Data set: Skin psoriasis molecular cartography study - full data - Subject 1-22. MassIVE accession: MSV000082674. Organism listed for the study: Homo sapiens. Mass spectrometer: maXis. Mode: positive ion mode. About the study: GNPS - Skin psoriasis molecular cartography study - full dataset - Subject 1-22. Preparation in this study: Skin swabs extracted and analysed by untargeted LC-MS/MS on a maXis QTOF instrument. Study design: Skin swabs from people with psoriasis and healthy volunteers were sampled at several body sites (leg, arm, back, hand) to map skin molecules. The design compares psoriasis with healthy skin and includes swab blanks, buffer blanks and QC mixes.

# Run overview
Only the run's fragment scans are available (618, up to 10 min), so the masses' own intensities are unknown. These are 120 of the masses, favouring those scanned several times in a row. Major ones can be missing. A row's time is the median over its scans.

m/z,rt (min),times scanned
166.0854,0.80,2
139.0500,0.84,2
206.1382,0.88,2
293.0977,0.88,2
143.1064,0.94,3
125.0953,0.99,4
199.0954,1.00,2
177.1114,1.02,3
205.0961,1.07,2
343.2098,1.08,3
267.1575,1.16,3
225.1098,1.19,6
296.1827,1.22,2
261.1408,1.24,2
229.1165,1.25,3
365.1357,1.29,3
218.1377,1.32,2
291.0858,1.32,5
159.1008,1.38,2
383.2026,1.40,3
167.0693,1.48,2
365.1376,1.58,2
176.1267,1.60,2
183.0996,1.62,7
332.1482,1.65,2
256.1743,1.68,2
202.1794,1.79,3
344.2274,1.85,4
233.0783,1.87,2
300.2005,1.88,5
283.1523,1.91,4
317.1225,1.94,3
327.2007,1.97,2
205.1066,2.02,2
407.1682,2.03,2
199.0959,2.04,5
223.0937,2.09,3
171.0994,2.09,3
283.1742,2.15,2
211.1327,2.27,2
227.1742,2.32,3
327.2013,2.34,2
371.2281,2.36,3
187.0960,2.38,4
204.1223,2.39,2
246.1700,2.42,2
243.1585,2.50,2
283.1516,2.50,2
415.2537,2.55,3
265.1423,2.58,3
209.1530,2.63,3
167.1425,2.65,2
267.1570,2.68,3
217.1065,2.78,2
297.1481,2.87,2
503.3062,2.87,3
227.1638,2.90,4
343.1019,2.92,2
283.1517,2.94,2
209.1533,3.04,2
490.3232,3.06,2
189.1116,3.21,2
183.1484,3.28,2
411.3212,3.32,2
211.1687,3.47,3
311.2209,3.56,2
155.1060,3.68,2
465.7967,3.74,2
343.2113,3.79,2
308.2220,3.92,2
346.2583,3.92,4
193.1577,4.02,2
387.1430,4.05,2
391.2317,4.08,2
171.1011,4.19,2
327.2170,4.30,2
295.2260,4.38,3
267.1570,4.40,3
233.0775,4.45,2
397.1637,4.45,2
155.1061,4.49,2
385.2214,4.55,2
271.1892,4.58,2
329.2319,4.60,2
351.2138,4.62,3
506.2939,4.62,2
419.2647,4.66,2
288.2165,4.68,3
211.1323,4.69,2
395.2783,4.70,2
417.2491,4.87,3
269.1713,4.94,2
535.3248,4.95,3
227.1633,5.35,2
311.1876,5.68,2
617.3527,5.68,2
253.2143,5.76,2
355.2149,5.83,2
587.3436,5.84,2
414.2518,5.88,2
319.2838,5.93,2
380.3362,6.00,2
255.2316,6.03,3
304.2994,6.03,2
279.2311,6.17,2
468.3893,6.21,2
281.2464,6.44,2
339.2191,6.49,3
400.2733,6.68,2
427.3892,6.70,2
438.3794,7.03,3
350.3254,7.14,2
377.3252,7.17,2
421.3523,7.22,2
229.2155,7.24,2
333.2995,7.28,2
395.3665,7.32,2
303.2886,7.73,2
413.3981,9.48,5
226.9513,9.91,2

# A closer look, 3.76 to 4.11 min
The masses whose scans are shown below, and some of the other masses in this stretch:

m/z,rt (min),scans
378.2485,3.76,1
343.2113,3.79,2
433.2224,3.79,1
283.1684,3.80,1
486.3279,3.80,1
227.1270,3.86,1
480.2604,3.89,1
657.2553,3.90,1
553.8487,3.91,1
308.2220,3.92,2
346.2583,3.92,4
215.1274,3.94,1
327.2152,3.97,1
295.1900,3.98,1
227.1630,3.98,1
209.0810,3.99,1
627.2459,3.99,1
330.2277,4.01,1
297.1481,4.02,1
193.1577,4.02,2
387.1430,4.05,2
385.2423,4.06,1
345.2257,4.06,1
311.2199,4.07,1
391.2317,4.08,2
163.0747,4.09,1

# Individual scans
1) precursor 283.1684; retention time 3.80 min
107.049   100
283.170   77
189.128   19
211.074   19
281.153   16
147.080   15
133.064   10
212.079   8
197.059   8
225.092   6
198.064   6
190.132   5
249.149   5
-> Ion C19H23O2+, likely [M+H]+ of C19H22O2; structure open. Estimated probability 0.79.
Fragment ions: 283.170 C19H23O2+ (precursor); 225.092 C15H13O2+ loss of C4H10; 211.074 C14H11O2+ loss of C5H12; 197.059 C13H9O2+ loss of C6H14; 147.080 C10H11O+; 133.064 C9H9O+; 107.049 C7H7O+

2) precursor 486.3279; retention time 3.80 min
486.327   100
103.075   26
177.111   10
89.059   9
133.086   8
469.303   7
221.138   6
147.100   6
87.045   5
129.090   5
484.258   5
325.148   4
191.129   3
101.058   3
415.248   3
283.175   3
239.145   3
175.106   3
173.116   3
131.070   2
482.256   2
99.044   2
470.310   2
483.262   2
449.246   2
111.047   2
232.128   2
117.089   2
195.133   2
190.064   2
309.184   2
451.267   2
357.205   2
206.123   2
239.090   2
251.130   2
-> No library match. No confident formula. Fragments with one fitting formula: 89.059 C4H9O2+, 87.045 C4H7O2+.

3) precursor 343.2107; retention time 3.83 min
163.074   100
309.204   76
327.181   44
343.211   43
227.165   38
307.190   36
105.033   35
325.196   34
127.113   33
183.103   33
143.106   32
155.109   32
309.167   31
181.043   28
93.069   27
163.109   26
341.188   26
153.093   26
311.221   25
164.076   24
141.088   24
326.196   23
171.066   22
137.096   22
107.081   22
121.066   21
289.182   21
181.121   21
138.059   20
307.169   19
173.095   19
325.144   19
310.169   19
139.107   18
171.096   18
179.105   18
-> Tentative composition C18H31O6+.

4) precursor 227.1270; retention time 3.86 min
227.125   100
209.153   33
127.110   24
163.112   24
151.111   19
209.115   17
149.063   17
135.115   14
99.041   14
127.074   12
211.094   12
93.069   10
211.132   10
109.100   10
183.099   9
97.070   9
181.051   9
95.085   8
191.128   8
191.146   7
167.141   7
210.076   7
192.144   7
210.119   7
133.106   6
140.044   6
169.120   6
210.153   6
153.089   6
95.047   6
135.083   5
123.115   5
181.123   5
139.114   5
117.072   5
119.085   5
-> Ion formula C12H19O4+; adduct and structure open.

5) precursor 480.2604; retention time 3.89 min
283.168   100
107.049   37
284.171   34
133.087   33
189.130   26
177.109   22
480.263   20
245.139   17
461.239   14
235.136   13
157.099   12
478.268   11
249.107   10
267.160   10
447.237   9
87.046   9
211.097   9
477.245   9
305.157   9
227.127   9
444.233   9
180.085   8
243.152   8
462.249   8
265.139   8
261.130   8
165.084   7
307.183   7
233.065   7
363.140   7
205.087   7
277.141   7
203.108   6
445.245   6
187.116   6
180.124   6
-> Tentative composition C25H38NO8+. Estimated probability 0.81.
Fragment ions: 480.263 C25H38NO8+ (precursor); 462.249 C25H36NO7+ loss of H2O; 461.239 C25H35NO7+•; 363.140 C19H23O7+; 305.157 C14H25O7+; 283.168 C19H23O2+; 277.141 C16H21O4+; 261.130 C12H21O6+; 235.136 C17H17N+•; 233.065 C9H13O7+; 227.127 C12H19O4+; 180.124 C7H18NO4+; 180.085 C6H14NO5+; 133.087 C6H13O3+; 107.049 C7H7O+

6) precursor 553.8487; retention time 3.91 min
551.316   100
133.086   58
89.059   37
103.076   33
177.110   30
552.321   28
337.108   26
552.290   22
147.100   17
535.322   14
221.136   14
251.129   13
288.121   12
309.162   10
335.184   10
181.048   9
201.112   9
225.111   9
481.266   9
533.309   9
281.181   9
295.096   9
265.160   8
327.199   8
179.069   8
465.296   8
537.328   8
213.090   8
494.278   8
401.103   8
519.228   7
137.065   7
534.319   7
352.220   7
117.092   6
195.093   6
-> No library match. No confident formula. Fragments with one fitting formula: 117.092 C6H13O2+, 103.076 C5H11O2+, 89.059 C4H9O2+.

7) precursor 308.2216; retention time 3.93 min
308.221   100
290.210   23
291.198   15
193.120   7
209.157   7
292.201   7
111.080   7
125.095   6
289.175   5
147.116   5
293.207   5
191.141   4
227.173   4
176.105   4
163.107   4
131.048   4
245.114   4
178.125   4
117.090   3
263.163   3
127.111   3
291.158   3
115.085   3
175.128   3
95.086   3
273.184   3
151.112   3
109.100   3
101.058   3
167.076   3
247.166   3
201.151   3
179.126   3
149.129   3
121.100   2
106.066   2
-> Ion formula C18H30NO3+; adduct and structure open.

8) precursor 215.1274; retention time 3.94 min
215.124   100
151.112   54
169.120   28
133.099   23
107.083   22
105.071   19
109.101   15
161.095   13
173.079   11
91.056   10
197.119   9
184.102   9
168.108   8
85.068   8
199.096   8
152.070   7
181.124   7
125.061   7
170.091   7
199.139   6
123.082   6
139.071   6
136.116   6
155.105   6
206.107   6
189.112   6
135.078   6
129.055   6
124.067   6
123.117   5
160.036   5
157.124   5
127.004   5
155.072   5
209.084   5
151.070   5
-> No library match. No confident formula. Mass differences fit C3H6 to 173.079, 3 H2O to 161.095, C2H4O2 to 155.105, CH2O2 + H2O to 151.112. Fragments with one fitting formula: 151.112 C10H15O+, 123.117 C9H15+, 109.101 C8H13+.

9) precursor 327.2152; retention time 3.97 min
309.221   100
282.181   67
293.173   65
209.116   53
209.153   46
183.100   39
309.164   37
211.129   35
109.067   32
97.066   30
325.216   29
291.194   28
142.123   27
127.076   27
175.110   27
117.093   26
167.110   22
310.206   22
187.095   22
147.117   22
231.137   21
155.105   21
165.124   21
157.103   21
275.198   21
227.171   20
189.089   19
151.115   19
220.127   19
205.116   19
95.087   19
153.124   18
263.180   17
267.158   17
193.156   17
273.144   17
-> Tentative composition C18H31O5+. This scan alone may not settle the call.

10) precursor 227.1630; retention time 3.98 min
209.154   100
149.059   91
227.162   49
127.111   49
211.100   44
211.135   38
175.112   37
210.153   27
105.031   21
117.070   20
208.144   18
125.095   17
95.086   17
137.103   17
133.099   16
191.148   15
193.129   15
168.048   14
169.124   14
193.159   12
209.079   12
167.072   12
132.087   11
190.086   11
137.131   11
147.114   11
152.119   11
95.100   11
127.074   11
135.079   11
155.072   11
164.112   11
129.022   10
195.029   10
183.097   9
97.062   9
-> Tentative composition C13H23O3+. Some main peaks are unassigned, so the spectrum may be mixed.

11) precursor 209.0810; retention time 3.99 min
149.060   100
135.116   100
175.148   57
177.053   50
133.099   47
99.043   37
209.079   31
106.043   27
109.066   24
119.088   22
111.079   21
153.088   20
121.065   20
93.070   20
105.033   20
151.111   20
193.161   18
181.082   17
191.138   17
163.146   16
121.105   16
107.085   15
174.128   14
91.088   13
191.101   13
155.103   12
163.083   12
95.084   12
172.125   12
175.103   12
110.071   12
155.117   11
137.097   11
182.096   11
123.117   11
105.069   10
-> Ion formula C11H13O4+; adduct and structure open. Some main peaks are unassigned, so the spectrum may be mixed.

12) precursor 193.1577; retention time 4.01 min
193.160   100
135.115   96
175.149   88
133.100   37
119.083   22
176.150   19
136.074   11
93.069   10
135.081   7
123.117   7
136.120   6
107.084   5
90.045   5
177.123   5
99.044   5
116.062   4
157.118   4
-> Ion C13H21O+, likely [M+H]+ of C13H20O; structure open. Estimated probability 0.78.
Fragment ions: 193.160 C13H21O+ (precursor); 175.149 C13H19+ loss of H2O; 135.115 C10H15+ loss of C3H6O; 135.081 C9H11O+ loss of C4H10; 133.100 C10H13+ loss of C3H8O; 123.117 C9H15+ loss of C4H6O; 107.084 C8H11+ loss of C5H10O; 93.069 C7H9+
Chance of each structure for C13H20O [M+H]+: 1-(3-methyl-6-prop-1-en-2-ylcyclohex-2-en-1-yl)propan-2-one, C=C(C)C1CCC(C)=CC1CC(C)=O 9%; CC(=O)CCC1=C(C)C=CCC1(C)C 8%; none of these 83%

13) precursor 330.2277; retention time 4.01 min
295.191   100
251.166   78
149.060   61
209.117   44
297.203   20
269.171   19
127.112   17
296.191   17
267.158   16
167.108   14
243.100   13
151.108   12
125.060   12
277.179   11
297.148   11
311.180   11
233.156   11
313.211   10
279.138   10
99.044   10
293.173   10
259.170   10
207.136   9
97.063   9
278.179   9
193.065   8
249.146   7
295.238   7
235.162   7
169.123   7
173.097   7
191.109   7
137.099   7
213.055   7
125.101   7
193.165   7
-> Ion formula C17H32NO5+; adduct and structure open.

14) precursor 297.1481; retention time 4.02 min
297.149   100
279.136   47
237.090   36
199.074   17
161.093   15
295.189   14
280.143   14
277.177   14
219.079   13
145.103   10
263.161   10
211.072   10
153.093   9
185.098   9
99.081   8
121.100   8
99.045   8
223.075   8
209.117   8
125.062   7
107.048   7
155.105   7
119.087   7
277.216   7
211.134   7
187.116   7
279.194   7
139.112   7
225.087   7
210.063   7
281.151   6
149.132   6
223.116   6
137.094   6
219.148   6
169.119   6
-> Ion C19H21O3+, likely [M+H]+ of C19H20O3; structure open.

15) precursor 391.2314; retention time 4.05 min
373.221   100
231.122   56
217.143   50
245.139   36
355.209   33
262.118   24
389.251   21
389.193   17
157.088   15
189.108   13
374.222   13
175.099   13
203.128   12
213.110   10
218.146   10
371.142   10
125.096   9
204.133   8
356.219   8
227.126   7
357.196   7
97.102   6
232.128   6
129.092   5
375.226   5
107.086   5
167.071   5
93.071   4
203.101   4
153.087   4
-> Tentative composition C19H35O8+.
Fragment ions: 373.221 C19H33O7+ loss of H2O; 355.209 C19H31O6+ loss of 2 H2O; 245.139 C12H21O5+; 231.122 C11H19O5+; 227.126 C12H19O4+; 217.143 C11H21O4+; 213.110 C11H17O4+; 203.128 C10H19O4+; 129.092 C7H13O2+; 125.096 C8H13O+; 107.086 C8H11+; 97.102 C7H13+; 93.071 C7H9+

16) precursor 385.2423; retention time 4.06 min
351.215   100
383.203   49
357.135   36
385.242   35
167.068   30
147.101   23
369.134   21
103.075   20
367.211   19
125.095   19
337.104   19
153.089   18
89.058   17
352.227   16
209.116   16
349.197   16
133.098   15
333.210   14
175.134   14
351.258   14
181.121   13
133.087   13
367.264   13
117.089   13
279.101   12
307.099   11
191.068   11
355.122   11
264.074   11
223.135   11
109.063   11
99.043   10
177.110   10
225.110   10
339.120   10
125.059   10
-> Tentative composition C17H37O9+. Some main peaks are unassigned, so the spectrum may be mixed.

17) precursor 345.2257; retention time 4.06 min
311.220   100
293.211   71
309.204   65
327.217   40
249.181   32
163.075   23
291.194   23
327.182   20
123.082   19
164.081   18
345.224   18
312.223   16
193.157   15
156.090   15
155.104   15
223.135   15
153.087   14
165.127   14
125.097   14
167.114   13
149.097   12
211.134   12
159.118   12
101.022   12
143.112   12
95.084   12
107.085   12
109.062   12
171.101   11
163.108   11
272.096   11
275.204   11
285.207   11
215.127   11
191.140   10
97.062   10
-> Tentative composition C18H33O6+.

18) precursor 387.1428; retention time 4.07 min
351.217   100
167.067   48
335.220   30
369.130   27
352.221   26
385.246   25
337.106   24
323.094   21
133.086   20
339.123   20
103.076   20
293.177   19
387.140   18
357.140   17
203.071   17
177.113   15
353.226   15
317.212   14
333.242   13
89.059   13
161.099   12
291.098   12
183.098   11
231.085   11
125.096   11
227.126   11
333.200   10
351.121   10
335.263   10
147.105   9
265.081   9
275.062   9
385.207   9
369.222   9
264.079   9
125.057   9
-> Tentative composition C21H23O7+. Some main peaks are unassigned, so the spectrum may be mixed.

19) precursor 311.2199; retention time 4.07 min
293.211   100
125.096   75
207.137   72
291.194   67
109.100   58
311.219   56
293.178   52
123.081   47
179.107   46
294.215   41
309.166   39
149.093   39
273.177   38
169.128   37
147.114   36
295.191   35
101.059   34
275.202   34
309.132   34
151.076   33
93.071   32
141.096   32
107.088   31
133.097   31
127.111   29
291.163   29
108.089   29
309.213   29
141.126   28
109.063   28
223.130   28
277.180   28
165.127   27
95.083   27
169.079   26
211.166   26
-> Tentative composition C18H31O4+.

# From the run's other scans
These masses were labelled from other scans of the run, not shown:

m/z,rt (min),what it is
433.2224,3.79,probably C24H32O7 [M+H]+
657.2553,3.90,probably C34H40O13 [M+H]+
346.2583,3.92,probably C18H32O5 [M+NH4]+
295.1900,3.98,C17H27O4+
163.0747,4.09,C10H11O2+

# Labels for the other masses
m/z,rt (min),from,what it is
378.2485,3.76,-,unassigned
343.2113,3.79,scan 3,tentatively C18H31O6+
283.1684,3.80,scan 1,probably C19H22O2 [M+H]+
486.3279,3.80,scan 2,unassigned
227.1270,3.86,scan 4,probably C12H19O4+
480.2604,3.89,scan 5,tentatively C25H38NO8+
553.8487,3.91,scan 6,unassigned
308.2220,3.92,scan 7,probably C18H30NO3+
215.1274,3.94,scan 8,unassigned
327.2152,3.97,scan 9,tentatively C18H31O5+
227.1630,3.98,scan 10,tentatively C13H23O3+ (the spectrum may be mixed)
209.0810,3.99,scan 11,probably C11H13O4+ (the spectrum may be mixed)
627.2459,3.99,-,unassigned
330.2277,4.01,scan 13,probably C17H32NO5+
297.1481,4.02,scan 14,probably C19H20O3 [M+H]+
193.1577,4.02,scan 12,probably C13H20O [M+H]+
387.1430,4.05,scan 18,tentatively C21H23O7+ (the spectrum may be mixed)
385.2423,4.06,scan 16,tentatively C17H37O9+ (the spectrum may be mixed)
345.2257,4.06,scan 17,tentatively C18H33O6+
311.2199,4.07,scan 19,tentatively C18H31O4+
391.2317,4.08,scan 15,tentatively C19H35O8+